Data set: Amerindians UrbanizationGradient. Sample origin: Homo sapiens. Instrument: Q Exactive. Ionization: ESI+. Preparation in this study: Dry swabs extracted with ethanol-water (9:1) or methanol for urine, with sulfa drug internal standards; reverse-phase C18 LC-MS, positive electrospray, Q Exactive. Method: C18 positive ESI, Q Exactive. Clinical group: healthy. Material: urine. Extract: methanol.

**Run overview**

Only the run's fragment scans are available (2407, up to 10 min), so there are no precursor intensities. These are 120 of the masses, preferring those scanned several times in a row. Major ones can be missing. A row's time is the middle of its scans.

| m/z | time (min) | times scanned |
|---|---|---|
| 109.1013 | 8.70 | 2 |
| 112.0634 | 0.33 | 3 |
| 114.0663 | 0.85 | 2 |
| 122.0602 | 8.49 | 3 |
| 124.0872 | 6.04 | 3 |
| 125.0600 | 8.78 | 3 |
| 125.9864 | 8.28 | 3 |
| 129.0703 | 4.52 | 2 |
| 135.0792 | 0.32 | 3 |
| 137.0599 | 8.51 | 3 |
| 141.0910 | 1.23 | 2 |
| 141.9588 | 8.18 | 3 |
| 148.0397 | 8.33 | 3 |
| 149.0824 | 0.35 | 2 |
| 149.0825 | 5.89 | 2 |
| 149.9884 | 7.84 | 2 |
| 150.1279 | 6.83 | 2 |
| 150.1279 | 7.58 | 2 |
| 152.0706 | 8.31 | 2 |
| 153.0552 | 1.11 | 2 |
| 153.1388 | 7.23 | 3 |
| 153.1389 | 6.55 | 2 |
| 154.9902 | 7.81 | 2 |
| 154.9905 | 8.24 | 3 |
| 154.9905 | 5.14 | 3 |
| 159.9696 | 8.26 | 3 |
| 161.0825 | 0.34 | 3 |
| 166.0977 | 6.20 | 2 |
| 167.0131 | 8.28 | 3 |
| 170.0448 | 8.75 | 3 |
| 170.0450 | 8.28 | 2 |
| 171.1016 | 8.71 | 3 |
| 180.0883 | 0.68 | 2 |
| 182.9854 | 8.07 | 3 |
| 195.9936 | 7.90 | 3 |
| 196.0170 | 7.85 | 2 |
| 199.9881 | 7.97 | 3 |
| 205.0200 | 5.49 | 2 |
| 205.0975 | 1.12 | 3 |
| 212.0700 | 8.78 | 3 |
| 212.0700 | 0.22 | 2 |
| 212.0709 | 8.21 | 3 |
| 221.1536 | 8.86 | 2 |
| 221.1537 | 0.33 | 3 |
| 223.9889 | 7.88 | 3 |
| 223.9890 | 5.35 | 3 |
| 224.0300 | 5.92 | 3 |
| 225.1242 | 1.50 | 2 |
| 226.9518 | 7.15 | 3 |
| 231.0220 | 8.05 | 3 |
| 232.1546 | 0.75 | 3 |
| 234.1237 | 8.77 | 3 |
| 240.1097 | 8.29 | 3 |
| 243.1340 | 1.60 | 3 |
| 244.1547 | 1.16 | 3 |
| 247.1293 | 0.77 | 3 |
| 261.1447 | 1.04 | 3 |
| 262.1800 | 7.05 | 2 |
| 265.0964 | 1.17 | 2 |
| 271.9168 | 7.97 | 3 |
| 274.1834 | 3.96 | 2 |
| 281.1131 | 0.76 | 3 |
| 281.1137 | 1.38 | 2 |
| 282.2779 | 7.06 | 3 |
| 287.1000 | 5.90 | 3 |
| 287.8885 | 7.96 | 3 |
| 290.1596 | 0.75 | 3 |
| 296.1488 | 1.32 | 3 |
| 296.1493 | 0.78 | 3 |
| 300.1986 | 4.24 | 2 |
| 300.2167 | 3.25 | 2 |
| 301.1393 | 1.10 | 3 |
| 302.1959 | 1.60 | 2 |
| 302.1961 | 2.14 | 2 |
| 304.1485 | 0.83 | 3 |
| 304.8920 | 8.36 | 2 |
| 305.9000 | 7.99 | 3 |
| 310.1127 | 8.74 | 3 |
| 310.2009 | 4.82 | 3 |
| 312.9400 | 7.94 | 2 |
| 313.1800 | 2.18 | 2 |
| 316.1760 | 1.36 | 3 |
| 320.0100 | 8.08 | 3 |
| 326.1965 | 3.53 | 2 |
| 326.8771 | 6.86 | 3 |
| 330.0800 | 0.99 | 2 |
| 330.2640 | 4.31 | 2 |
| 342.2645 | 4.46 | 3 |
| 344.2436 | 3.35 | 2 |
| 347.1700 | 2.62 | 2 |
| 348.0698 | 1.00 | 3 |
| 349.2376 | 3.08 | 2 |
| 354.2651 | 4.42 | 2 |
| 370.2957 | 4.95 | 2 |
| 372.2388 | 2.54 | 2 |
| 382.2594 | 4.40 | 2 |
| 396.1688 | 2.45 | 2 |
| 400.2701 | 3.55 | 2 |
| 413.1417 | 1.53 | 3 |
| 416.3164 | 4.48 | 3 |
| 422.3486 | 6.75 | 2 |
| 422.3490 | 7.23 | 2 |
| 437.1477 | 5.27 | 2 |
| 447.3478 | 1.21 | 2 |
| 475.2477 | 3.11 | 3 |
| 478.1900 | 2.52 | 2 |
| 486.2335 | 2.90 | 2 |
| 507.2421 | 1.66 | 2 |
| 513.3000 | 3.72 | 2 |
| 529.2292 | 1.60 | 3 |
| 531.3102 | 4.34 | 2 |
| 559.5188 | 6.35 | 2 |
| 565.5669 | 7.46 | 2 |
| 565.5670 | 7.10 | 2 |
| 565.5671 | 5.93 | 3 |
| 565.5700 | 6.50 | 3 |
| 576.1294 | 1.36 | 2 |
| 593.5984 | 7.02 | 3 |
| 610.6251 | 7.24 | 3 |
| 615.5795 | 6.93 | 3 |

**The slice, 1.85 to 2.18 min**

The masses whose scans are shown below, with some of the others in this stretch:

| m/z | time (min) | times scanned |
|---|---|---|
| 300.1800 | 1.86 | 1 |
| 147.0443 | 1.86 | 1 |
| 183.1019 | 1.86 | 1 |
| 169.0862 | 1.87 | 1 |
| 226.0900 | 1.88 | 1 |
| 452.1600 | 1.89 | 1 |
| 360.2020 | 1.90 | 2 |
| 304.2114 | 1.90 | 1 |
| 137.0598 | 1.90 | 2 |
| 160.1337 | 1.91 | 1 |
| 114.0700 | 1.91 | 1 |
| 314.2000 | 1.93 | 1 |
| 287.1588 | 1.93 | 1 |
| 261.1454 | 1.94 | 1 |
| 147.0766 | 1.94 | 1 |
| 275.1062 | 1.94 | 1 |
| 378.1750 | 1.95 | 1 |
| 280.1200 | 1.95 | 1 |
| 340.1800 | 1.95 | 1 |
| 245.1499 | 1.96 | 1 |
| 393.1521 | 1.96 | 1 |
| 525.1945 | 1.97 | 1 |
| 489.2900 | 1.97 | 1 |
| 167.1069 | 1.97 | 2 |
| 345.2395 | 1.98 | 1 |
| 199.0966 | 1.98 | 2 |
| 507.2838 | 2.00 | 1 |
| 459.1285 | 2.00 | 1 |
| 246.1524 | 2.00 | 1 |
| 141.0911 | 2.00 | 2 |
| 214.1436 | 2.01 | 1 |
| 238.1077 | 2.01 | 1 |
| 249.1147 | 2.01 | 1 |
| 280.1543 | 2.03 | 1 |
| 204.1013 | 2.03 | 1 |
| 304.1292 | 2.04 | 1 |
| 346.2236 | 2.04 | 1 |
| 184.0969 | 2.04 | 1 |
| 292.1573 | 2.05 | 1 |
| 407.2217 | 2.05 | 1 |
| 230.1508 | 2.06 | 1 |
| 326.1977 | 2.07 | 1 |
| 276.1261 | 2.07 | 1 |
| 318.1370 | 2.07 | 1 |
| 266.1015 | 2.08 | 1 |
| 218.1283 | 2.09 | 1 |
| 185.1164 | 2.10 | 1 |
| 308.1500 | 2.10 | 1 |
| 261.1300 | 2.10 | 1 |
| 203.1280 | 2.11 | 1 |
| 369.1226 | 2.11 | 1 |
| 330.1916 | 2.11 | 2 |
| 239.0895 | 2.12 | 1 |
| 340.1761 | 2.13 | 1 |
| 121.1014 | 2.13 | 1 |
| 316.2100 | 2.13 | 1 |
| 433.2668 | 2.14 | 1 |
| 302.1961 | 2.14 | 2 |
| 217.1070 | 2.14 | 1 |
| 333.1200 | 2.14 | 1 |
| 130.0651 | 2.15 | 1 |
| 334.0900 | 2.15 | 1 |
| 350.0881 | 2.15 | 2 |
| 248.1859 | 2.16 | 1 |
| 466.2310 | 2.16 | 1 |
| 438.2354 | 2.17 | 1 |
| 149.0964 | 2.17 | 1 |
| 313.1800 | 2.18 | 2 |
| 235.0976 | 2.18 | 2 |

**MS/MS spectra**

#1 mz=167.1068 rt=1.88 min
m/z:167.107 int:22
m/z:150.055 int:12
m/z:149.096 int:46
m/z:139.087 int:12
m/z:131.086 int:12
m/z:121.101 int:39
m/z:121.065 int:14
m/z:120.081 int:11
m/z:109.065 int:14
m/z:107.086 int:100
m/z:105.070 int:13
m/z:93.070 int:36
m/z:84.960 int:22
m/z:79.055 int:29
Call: Mass differences fit H2O to 149.096, CH2O2 to 121.101, C2H6O to 121.065, C2H4O2 to 107.086. Formula candidates: C10H15O2+, score 0.93. Assuming C10H15O2+: peaks explained: 149.096 C10H13O+, 131.086 C10H11+, 121.101 C9H13+, 121.065 C8H9O+, 109.065 C7H9O+, 107.086 C8H11+, 105.070 C8H9+, 93.070 C7H9+, 79.055 C6H7+. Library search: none.

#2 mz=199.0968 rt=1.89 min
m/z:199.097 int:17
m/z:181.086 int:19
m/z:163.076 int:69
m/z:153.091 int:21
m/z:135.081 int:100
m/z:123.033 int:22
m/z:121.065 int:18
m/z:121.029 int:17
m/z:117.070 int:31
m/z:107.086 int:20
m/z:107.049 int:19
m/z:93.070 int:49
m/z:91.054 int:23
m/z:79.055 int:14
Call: Composition C10H15O4+; not identified further.
Fragment ions: 199.097: precursor | 181.086: C10H13O3+ (H2O lost) | 163.076: C10H11O2+ (2 H2O lost) | 153.091: C9H13O2+ (CH2O2 lost) | 135.081: C9H11O+ (CH2O2 + H2O lost) | 121.065: C8H9O+ (C2H6O3 lost) | 121.029: C7H5O2+ | 117.070: C9H9+ | 107.086: C8H11+ (C2H4O4 lost) | 107.049: C7H7O+ (C3H8O3 lost) | 93.070: C7H9+ (C3H6O4 lost) | 91.054: C7H7+ (C3H8O4 lost) | 79.055: C6H7+ (C4H8O4 lost)

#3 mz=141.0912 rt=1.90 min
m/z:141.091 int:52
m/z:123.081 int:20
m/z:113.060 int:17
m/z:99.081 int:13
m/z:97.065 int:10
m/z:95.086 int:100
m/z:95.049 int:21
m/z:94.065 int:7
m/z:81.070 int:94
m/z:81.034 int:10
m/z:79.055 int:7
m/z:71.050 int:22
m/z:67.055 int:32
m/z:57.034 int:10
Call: Composition C8H13O2+; not identified further.
Fragment ions: 141.091: precursor | 123.081: C8H11O+ (H2O lost) | 113.060: C6H9O2+ (C2H4 lost) | 99.081: C6H11O+ (C2H2O lost) | 97.065: C6H9O+ (C2H4O lost) | 95.086: C7H11+ (CH2O2 lost) | 95.049: C6H7O+ (C2H6O lost) | 81.070: C6H9+ (C2H4O2 lost) | 81.034: C5H5O+ (C3H8O lost) | 79.055: C6H7+ (C2H6O2 lost) | 71.050: C4H7O+ (C4H6O lost) | 67.055: C5H7+ (C3H6O2 lost) | 57.034: C3H5O+ (C5H8O lost)

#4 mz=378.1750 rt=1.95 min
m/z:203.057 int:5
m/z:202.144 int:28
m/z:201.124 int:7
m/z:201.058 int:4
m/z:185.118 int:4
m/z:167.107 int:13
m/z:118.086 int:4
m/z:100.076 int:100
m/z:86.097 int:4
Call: Tentative composition C16H28NO9+. A better scan would help confirm this.
Fragment ions: 202.144: C10H20NO3+ (C6H8O6 lost) | 185.118: C10H17O3+ (C6H11NO6 lost) | 167.107: C10H15O2+

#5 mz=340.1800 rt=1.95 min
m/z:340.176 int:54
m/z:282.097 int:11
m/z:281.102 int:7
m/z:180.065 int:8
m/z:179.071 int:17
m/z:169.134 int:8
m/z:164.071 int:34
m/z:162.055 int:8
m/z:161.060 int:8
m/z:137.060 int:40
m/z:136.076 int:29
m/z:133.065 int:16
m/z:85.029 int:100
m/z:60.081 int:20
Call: Low-mass fragments fit 136.076 C8H10NO+, 85.029 C4H5O2+, 60.081 C3H10N+. Formula: undetermined. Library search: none.

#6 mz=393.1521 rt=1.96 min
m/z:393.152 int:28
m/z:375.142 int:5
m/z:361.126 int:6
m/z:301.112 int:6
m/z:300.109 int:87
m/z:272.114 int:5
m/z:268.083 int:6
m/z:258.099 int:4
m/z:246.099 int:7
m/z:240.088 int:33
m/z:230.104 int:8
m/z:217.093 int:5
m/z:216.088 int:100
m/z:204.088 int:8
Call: Tentatively COC(=O)NC(C(=O)OC)C(O)Cc1c(C)nc2n(C)c3nc[nH]c3c(=O)n12 (C16H20N6O6, [M+H]+). Likely class: Carboxylic acids and derivatives.
Fragment ions: 393.152: precursor | 375.142: C16H19N6O5+ (H2O lost) | 361.126: C15H17N6O5+ (CH4O lost) | 300.109: C14H14N5O3+ (C2H7NO3 lost) | 230.104: C11H12N5O+ (C5H9NO5 lost) | 216.088: C10H10N5O+ (C6H11NO5 lost) | 204.088: C9H10N5O+ (C7H11NO5 lost)
Possible structures for C16H20N6O6 [M+H]+ (probability): COC(=O)NC(C(=O)OC)C(O)Cc1c(C)nc2n(C)c3nc[nH]c3c(=O)n12 (0.67) | COC(=O)NC(CC(O)c1c(C)nc2n(C)c3nc[nH]c3c(=O)n12)C(=O)OC (in silico) (0.03) | other (0.30)

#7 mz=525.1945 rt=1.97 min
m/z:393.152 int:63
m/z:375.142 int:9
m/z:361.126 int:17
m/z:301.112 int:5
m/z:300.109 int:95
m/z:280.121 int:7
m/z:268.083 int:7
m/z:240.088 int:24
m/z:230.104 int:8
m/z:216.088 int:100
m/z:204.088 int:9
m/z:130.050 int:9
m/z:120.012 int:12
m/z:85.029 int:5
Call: Tentatively COC(=O)NC(C(=O)OC)C(O)Cc1c(C)nc2n(C)c3c(ncn3C3OC(CO)C(O)C3O)c(=O)n12 (C21H28N6O10, [M+H]+). Likely class: Purine nucleosides.
Fragment ions: 393.152: C16H21N6O6+ (C5H8O4 lost) | 230.104: C11H12N5O+ | 216.088: C10H10N5O+ | 204.088: C9H10N5O+ | 130.050: C5H8NO3+ | 85.029: C4H5O2+
Possible structures for C21H28N6O10 [M+H]+ (probability): COC(=O)NC(C(=O)OC)C(O)Cc1c(C)nc2n(C)c3c(ncn3C3OC(CO)C(O)C3O)c(=O)n12 (0.58) | other (0.42)

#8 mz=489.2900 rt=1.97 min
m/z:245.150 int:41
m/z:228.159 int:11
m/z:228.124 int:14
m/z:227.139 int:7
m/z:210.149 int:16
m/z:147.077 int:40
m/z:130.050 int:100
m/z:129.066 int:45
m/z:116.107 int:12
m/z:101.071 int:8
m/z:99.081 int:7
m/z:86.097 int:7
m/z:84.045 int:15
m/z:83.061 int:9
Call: Composition C22H41N4O8+; not identified further. Likely class: Carboxylic acids and derivatives.
Fragment ions: 245.150: C11H21N2O4+ | 228.159: C12H22NO3+ | 228.124: C11H18NO4+ | 227.139: C11H19N2O3+ | 210.149: C12H20NO2+ | 147.077: C5H11N2O3+ | 130.050: C5H8NO3+ | 129.066: C5H9N2O2+ | 116.107: C6H14NO+ | 101.071: C4H9N2O+ | 99.081: C6H11O+ | 86.097: C5H12N+ | 84.045: C4H6NO+ | 83.061: C4H7N2+

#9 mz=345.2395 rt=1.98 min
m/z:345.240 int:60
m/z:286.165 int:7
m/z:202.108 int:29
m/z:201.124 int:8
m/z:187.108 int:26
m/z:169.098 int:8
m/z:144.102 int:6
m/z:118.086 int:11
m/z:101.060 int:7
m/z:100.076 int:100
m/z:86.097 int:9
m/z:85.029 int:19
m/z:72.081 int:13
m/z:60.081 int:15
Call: Low-mass fragments fit 169.098 C8H13N2O2+, 144.102 C7H14NO2+, 118.086 C5H12NO2+, 100.076 C5H10NO+, 86.097 C5H12N+, 85.029 C4H5O2+, 72.081 C4H10N+, 60.081 C3H10N+. Formula candidates: C17H33N2O5+, score 0.42. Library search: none.

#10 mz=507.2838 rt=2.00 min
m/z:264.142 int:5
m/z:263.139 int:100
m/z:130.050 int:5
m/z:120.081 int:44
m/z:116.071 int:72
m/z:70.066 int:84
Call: Low-mass fragments fit 130.050 C5H8NO3+, 120.081 C8H10N+, 116.071 C5H10NO2+, 70.066 C4H8N+. Formula: undetermined. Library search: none.

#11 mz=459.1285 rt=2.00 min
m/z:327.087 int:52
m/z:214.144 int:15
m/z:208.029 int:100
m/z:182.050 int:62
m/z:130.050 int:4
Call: [M+H]+ of C16H22N6O8S, probably CSc1nc(NC(=O)NC(C(=O)O)C(C)O)c2ncn(C3OC(CO)C(O)C3O)c2n1. Likely class: Purine nucleosides.
Fragment ions: 327.087: C11H15N6O4S+ (*n1cnc2c(NC(=O)NC(C(=O)O)C(C)O)nc(SC)nc21) | 214.144: C11H20NO3+ | 208.029: C7H6N5OS+ | 182.050: C6H8N5S+ | 130.050: C5H8NO3+
Possible structures for C16H22N6O8S [M+H]+ (probability): CSc1nc(NC(=O)NC(C(=O)O)C(C)O)c2ncn(C3OC(CO)C(O)C3O)c2n1 (0.74) | other (0.26)

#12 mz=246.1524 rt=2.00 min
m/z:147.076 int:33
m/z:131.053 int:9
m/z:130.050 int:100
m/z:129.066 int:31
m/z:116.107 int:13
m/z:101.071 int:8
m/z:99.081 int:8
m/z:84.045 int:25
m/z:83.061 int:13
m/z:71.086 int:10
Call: Low-mass fragments fit 84.045 C4H6NO+, 71.086 C5H11+. Formula: undetermined. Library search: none.

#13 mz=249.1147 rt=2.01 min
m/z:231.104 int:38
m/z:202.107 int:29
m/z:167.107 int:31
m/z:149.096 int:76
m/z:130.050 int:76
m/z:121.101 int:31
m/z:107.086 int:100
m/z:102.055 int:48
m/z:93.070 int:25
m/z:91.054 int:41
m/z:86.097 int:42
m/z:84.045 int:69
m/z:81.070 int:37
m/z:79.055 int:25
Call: Mass differences fit H2O to 231.104. Low-mass fragments fit 121.101 C9H13+, 107.086 C8H11+, 93.070 C7H9+, 91.054 C7H7+, 81.070 C6H9+, 79.055 C6H7+. Formula: undetermined. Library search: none.

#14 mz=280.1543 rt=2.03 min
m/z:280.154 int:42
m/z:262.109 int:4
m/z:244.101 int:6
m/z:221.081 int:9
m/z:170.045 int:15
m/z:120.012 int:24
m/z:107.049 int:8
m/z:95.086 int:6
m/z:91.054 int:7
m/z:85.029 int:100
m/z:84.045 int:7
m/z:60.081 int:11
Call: Tentative composition C15H22NO4+.
Fragment ions: 280.154: precursor | 221.081: C12H13O4+ (C3H9N lost) | 170.045: C7H8NO4+ (C8H14 lost) | 107.049: C7H7O+ (C8H15NO3 lost) | 95.086: C7H11+ (C8H11NO4 lost) | 91.054: C7H7+ (C8H15NO4 lost) | 85.029: C4H5O2+ (C11H17NO2 lost) | 84.045: C4H6NO+ (C11H16O3 lost) | 60.081: C3H10N+

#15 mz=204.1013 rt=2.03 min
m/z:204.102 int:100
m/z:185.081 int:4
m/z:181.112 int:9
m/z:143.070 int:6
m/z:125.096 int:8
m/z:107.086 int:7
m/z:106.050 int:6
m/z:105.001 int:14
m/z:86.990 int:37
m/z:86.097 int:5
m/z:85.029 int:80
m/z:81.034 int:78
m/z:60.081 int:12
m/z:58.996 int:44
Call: Low-mass fragments fit 143.070 C7H11O3+, 107.086 C8H11+, 86.097 C5H12N+, 85.029 C4H5O2+, 81.034 C5H5O+, 60.081 C3H10N+. Formula: undetermined. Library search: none.

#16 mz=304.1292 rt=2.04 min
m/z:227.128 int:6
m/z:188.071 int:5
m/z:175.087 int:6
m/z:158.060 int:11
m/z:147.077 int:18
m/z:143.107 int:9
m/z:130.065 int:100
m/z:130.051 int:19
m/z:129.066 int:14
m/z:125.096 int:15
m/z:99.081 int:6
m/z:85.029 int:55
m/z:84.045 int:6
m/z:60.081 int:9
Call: Tentatively indol-3-ylacetylglutamine, NC(=O)CCC(NC(=O)Cc1c[nH]c2ccccc12)C(=O)O (C15H17N3O4, [M+H]+). Likely class: Carboxylic acids and derivatives.
Fragment ions: 188.071: C11H10NO2+ (C4H8N2O2 lost) | 175.087: C10H11N2O+ (C5H7NO3 lost) | 158.060: C10H8NO+ (C5H10N2O3 lost) | 147.077: C5H11N2O3+ (C10H7NO lost) | 130.065: C9H8N+ (C6H10N2O4 lost) | 130.051: C5H8NO3+ (C10H10N2O lost) | 129.066: C5H9N2O2+ (C10H9NO2 lost) | 125.096: C8H13O+ (C7H5N3O3 lost) | 99.081: C6H11O+ | 85.029: C4H5O2+ | 84.045: C4H6NO+ | 60.081: C3H10N+
Possible structures for C15H17N3O4 [M+H]+ (probability): indol-3-ylacetylglutamine, NC(=O)CCC(NC(=O)Cc1c[nH]c2ccccc12)C(=O)O (0.68) | other (0.32)

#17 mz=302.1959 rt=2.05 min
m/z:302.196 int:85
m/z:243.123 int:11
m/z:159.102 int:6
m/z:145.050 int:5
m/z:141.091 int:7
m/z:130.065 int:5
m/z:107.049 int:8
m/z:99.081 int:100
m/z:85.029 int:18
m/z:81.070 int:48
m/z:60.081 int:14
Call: C15H28NO5+; most likely C15H27NO5 as [M+H]+. No structure assigned. Likely class: Fatty Acyls.
Fragment ions: 302.196: precursor | 243.123: C12H19O5+ (C3H9N lost) | 159.102: C8H15O3+ (C7H13NO2 lost) | 145.050: C6H9O4+ (C9H19NO lost) | 141.091: C8H13O2+ (C7H15NO3 lost) | 130.065: C9H8N+ | 107.049: C7H7O+ | 99.081: C6H11O+ | 85.029: C4H5O2+ | 81.070: C6H9+ | 60.081: C3H10N+

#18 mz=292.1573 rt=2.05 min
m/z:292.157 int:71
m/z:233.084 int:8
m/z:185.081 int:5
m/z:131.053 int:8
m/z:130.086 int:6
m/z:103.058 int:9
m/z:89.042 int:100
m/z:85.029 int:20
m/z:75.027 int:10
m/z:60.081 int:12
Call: Tentative composition C13H26NO4S+. A better scan would help confirm this.
Fragment ions: 292.157: precursor | 233.084: C10H17O4S+ (C3H9N lost) | 185.081: C9H13O4+ | 131.053: C6H11OS+ (C7H15NO3 lost) | 130.086: C6H12NO2+ (C7H14O2S lost) | 103.058: C5H11S+ (C8H15NO4 lost) | 89.042: C4H9S+ | 85.029: C4H5O2+ | 75.027: C3H7S+ | 60.081: C3H10N+

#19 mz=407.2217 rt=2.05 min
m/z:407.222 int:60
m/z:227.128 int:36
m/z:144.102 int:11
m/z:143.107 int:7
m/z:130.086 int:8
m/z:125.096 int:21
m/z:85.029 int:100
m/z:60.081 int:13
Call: C18H35N2O6S+; most likely C18H34N2O6S as [M+H]+. No structure assigned.
Fragment ions: 407.222: precursor | 227.128: C12H19O4+ (C6H16N2O2S lost) | 144.102: C7H14NO2+ | 143.107: C8H15O2+ | 130.086: C6H12NO2+ | 125.096: C8H13O+ | 85.029: C4H5O2+ | 60.081: C3H10N+
Possible structures for C18H34N2O6S [M+H]+ (probability): CCCCCC(CC(=O)OC(CC(=O)[O-])C[N+](C)(C)C)SCC(N)C(=O)O (in silico) (0.19) | other (0.81)

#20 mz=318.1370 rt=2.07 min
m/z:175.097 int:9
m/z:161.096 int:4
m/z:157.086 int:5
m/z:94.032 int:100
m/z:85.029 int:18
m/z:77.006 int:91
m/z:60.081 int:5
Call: Formula candidates: C14H24NO5S+, score 0.80. The first would be C14H23NO5S as [M+H]+. Assuming C14H24NO5S+: fragments: 175.097 C8H15O4+, 161.096 C11H13O+, 157.086 C8H13O3+, 94.032 C2H8NOS+, 85.029 C4H5O2+, 77.006 C2H5OS+, 60.081 C3H10N+. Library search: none.

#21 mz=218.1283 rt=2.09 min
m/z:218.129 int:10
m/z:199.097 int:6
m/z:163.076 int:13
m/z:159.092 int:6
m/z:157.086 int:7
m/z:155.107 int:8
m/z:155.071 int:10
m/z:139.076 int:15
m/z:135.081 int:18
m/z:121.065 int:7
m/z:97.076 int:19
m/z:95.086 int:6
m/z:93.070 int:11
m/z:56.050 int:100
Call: Tentatively Noramidopyrine, CNc1c(C)n(C)n(-c2ccccc2)c1=O (C12H15N3O, [M+H]+).
Fragment ions: 218.129: precursor | 159.092: C10H11N2+ (C2H5NO lost) | 135.081: C9H11O+ (C3H5N3 lost) | 121.065: C8H9O+ (C4H7N3 lost) | 97.076: C5H9N2+ (C7H7NO lost) | 95.086: C7H11+ (C5H5N3O lost) | 93.070: C7H9+ (C5H7N3O lost) | 56.050: C3H6N+ (C9H10N2O lost)
Possible structures for C12H15N3O [M+H]+ (probability): Noramidopyrine, CNc1c(C)n(C)n(-c2ccccc2)c1=O (0.68) | other (0.32)

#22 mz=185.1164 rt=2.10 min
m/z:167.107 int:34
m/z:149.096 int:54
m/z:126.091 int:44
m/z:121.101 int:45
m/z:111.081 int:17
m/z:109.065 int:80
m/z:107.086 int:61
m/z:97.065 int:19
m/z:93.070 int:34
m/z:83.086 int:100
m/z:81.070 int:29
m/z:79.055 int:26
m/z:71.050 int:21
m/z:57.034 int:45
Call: C10H17O3+; most likely C10H16O3 as [M+H]+. No structure assigned.
Fragment ions: 167.107: C10H15O2+ (H2O lost) | 149.096: C10H13O+ (2 H2O lost) | 121.101: C9H13+ (CH2O2 + H2O lost) | 111.081: C7H11O+ (C3H6O2 lost) | 109.065: C7H9O+ (C3H8O2 lost) | 107.086: C8H11+ (C2H6O3 lost) | 97.065: C6H9O+ (C4H8O2 lost) | 93.070: C7H9+ (C3H8O3 lost) | 83.086: C6H11+ (C4H6O3 lost) | 81.070: C6H9+ (C4H8O3 lost) | 79.055: C6H7+ (C4H10O3 lost) | 71.050: C4H7O+ (C6H10O2 lost) | 57.034: C3H5O+ (C7H12O2 lost)

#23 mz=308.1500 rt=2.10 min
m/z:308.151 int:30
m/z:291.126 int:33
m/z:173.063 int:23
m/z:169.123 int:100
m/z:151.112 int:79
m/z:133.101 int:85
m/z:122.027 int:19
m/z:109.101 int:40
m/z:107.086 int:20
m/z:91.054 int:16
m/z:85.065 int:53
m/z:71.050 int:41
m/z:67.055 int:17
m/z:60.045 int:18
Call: Tentative composition C16H22NO5+. A better scan would help confirm this.
Fragment ions: 308.151: precursor | 169.123: C10H17O2+ (C6H5NO3 lost) | 151.112: C10H15O+ (C6H7NO4 lost) | 133.101: C10H13+ (C6H9NO5 lost) | 109.101: C8H13+ (C8H9NO5 lost) | 107.086: C8H11+ | 91.054: C7H7+ | 85.065: C5H9O+ | 71.050: C4H7O+ | 67.055: C5H7+ | 60.045: C2H6NO+

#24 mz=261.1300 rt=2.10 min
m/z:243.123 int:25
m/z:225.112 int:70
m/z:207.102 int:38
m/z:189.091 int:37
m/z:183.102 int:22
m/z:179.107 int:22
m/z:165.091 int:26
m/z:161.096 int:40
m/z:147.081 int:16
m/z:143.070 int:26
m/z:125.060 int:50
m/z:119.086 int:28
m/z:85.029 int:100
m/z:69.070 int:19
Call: Low-mass fragments fit 119.086 C9H11+, 69.070 C5H9+. Formula: undetermined. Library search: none.

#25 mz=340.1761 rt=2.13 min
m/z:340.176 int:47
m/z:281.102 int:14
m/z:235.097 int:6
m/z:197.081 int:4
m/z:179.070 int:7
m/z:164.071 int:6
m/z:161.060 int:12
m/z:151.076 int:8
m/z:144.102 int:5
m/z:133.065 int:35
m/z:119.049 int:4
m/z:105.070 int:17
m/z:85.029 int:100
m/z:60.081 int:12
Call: A weak lead: CAR 10:4;O2, C17H25NO6, [M+H]+.
Fragment ions: 340.176: precursor | 281.102: C14H17O6+ (C3H9N lost) | 235.097: C13H15O4+ (C4H11NO2 lost) | 197.081: C10H13O4+ (C7H13NO2 lost) | 179.070: C10H11O3+ (C7H15NO3 lost) | 164.071: C9H10NO2+ (C8H16O4 lost) | 161.060: C10H9O2+ (C7H17NO4 lost) | 151.076: C9H11O2+ (C8H15NO4 lost) | 144.102: C7H14NO2+ (C10H12O4 lost) | 133.065: C9H9O+ | 119.049: C8H7O+ | 105.070: C8H9+ | 85.029: C4H5O2+ | 60.081: C3H10N+

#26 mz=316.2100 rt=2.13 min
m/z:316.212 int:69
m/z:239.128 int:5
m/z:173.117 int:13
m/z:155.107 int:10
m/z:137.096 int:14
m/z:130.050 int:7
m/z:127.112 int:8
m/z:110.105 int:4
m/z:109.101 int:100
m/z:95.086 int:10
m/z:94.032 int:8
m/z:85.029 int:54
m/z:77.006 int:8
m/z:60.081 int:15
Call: A weak lead: CAR 9:1;O, C16H29NO5, [M+H]+.
Fragment ions: 316.212: precursor | 239.128: C13H19O4+ | 173.117: C9H17O3+ (C7H13NO2 lost) | 155.107: C9H15O2+ (C7H15NO3 lost) | 137.096: C9H13O+ (C7H17NO4 lost) | 130.050: C5H8NO3+ (C11H22O2 lost) | 127.112: C8H15O+ (C8H15NO4 lost) | 109.101: C8H13+ | 95.086: C7H11+ | 85.029: C4H5O2+ | 60.081: C3H10N+

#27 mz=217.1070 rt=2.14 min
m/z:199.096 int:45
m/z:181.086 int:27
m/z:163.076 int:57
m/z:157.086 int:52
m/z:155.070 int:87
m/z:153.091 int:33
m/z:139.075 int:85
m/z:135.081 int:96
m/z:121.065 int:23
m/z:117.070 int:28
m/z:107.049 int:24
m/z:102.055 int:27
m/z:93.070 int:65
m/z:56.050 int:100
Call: Mass differences fit H2O to 199.096, 3 H2O to 163.076, C2H4O2 to 157.086, CH2O2 + H2O to 153.091. Low-mass fragments fit 157.086 C8H13O3+, 93.070 C7H9+, 56.050 C3H6N+. Formula candidates: C9H14N4NaO+, score 0.13. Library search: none.

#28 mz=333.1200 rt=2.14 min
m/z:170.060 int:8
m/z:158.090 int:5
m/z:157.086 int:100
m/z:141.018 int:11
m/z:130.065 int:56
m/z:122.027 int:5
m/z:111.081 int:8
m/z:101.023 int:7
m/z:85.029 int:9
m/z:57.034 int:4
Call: Tentative composition C14H21O9+. This spectrum alone may not be enough to confirm it.
Fragment ions: 157.086: C8H13O3+ (C6H8O6 lost) | 141.018: C6H5O4+ (C8H16O5 lost) | 111.081: C7H11O+ | 101.023: C4H5O3+ | 85.029: C4H5O2+ | 57.034: C3H5O+

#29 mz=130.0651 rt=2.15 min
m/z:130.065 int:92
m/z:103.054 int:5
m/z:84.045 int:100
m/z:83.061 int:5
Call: Composition C9H8N+; not identified further. This ion alone may not settle the call.

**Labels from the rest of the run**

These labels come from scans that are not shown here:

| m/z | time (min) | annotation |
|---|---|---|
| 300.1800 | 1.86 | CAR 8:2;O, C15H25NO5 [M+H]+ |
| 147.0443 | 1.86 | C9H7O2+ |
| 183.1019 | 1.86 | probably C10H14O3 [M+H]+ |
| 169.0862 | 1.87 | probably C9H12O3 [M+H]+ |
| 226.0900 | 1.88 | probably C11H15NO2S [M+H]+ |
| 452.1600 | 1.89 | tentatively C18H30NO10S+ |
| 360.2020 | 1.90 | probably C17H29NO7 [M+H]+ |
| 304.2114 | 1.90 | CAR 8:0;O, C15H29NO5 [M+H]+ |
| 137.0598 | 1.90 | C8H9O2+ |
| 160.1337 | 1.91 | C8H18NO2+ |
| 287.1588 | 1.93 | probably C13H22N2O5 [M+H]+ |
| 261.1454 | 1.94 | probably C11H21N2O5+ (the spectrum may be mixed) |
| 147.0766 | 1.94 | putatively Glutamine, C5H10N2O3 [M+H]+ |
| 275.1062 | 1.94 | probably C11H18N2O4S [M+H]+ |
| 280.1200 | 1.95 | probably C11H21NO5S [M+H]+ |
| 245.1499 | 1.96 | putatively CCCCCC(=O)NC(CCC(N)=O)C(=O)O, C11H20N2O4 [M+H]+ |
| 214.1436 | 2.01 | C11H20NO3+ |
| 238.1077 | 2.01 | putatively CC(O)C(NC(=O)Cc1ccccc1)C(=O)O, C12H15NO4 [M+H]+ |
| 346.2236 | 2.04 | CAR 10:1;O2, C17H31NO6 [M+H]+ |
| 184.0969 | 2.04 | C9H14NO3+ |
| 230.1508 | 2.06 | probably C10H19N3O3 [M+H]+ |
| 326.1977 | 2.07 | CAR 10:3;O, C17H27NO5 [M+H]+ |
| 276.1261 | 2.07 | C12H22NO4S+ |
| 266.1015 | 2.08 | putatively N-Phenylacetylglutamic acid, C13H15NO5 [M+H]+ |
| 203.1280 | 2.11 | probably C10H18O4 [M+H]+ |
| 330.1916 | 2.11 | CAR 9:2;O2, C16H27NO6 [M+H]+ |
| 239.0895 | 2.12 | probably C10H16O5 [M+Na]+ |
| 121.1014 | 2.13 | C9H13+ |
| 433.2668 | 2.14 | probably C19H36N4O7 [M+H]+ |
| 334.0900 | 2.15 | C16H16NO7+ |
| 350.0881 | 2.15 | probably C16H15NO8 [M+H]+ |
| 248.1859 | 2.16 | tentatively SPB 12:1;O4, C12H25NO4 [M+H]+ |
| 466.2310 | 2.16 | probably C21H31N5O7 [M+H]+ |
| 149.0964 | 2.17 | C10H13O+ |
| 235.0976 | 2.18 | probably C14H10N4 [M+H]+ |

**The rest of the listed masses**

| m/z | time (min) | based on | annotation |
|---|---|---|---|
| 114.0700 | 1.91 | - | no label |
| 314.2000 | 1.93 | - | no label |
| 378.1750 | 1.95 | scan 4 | tentatively C16H28NO9+ |
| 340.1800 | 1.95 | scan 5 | no label |
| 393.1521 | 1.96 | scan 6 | tentatively COC(=O)NC(C(=O)OC)C(O)Cc1c(C)nc2n(C)c3nc[nH]c3c(=O)n12, C16H20N6O6 [M+H]+ |
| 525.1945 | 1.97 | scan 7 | tentatively COC(=O)NC(C(=O)OC)C(O)Cc1c(C)nc2n(C)c3c(ncn3C3OC(CO)C(O)C3O)c(=O)n12, C21H28N6O10 [M+H]+ |
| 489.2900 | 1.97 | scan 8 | C22H41N4O8+ |
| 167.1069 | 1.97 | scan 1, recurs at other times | no label (perhaps background, or a peak's tail) |
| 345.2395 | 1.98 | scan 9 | no label |
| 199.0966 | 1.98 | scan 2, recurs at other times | C10H15O4+ (perhaps background, or a peak's tail) |
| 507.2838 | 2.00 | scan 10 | no label |
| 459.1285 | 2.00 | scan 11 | likely CSc1nc(NC(=O)NC(C(=O)O)C(C)O)c2ncn(C3OC(CO)C(O)C3O)c2n1, C16H22N6O8S [M+H]+ |
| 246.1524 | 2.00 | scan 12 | no label |
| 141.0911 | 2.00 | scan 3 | C8H13O2+ |
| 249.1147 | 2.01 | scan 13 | no label |
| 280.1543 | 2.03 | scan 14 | tentatively C15H22NO4+ |
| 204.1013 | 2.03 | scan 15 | no label |
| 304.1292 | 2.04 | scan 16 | tentatively indol-3-ylacetylglutamine, C15H17N3O4 [M+H]+ |
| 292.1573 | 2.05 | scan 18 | tentatively C13H26NO4S+ |
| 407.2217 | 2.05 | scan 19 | probably C18H34N2O6S [M+H]+ |
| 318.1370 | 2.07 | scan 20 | no label |
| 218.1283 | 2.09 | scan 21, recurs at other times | tentatively Noramidopyrine, C12H15N3O [M+H]+ (perhaps background, or a peak's tail) |
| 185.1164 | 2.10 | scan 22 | probably C10H16O3 [M+H]+ |
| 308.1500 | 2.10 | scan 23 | tentatively C16H22NO5+ |
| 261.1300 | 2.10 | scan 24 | no label |
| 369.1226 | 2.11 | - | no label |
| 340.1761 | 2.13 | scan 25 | tentatively CAR 10:4;O2, C17H25NO6 [M+H]+ |
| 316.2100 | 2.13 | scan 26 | tentatively CAR 9:1;O, C16H29NO5 [M+H]+ |
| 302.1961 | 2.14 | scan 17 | probably C15H27NO5 [M+H]+ |
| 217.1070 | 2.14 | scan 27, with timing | probably [M+H]+ of the molecule that gives 239.0895 (C10H16O5) |
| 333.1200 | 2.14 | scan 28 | tentatively C14H21O9+ |
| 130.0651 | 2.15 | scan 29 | probably C9H8N+ |
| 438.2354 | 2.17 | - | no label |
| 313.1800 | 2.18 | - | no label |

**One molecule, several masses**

- At 2.12 min, 2 masses probably come from one molecule, C10H16O5: 239.0895 [M+Na]+ and 217.1070 [M+H]+.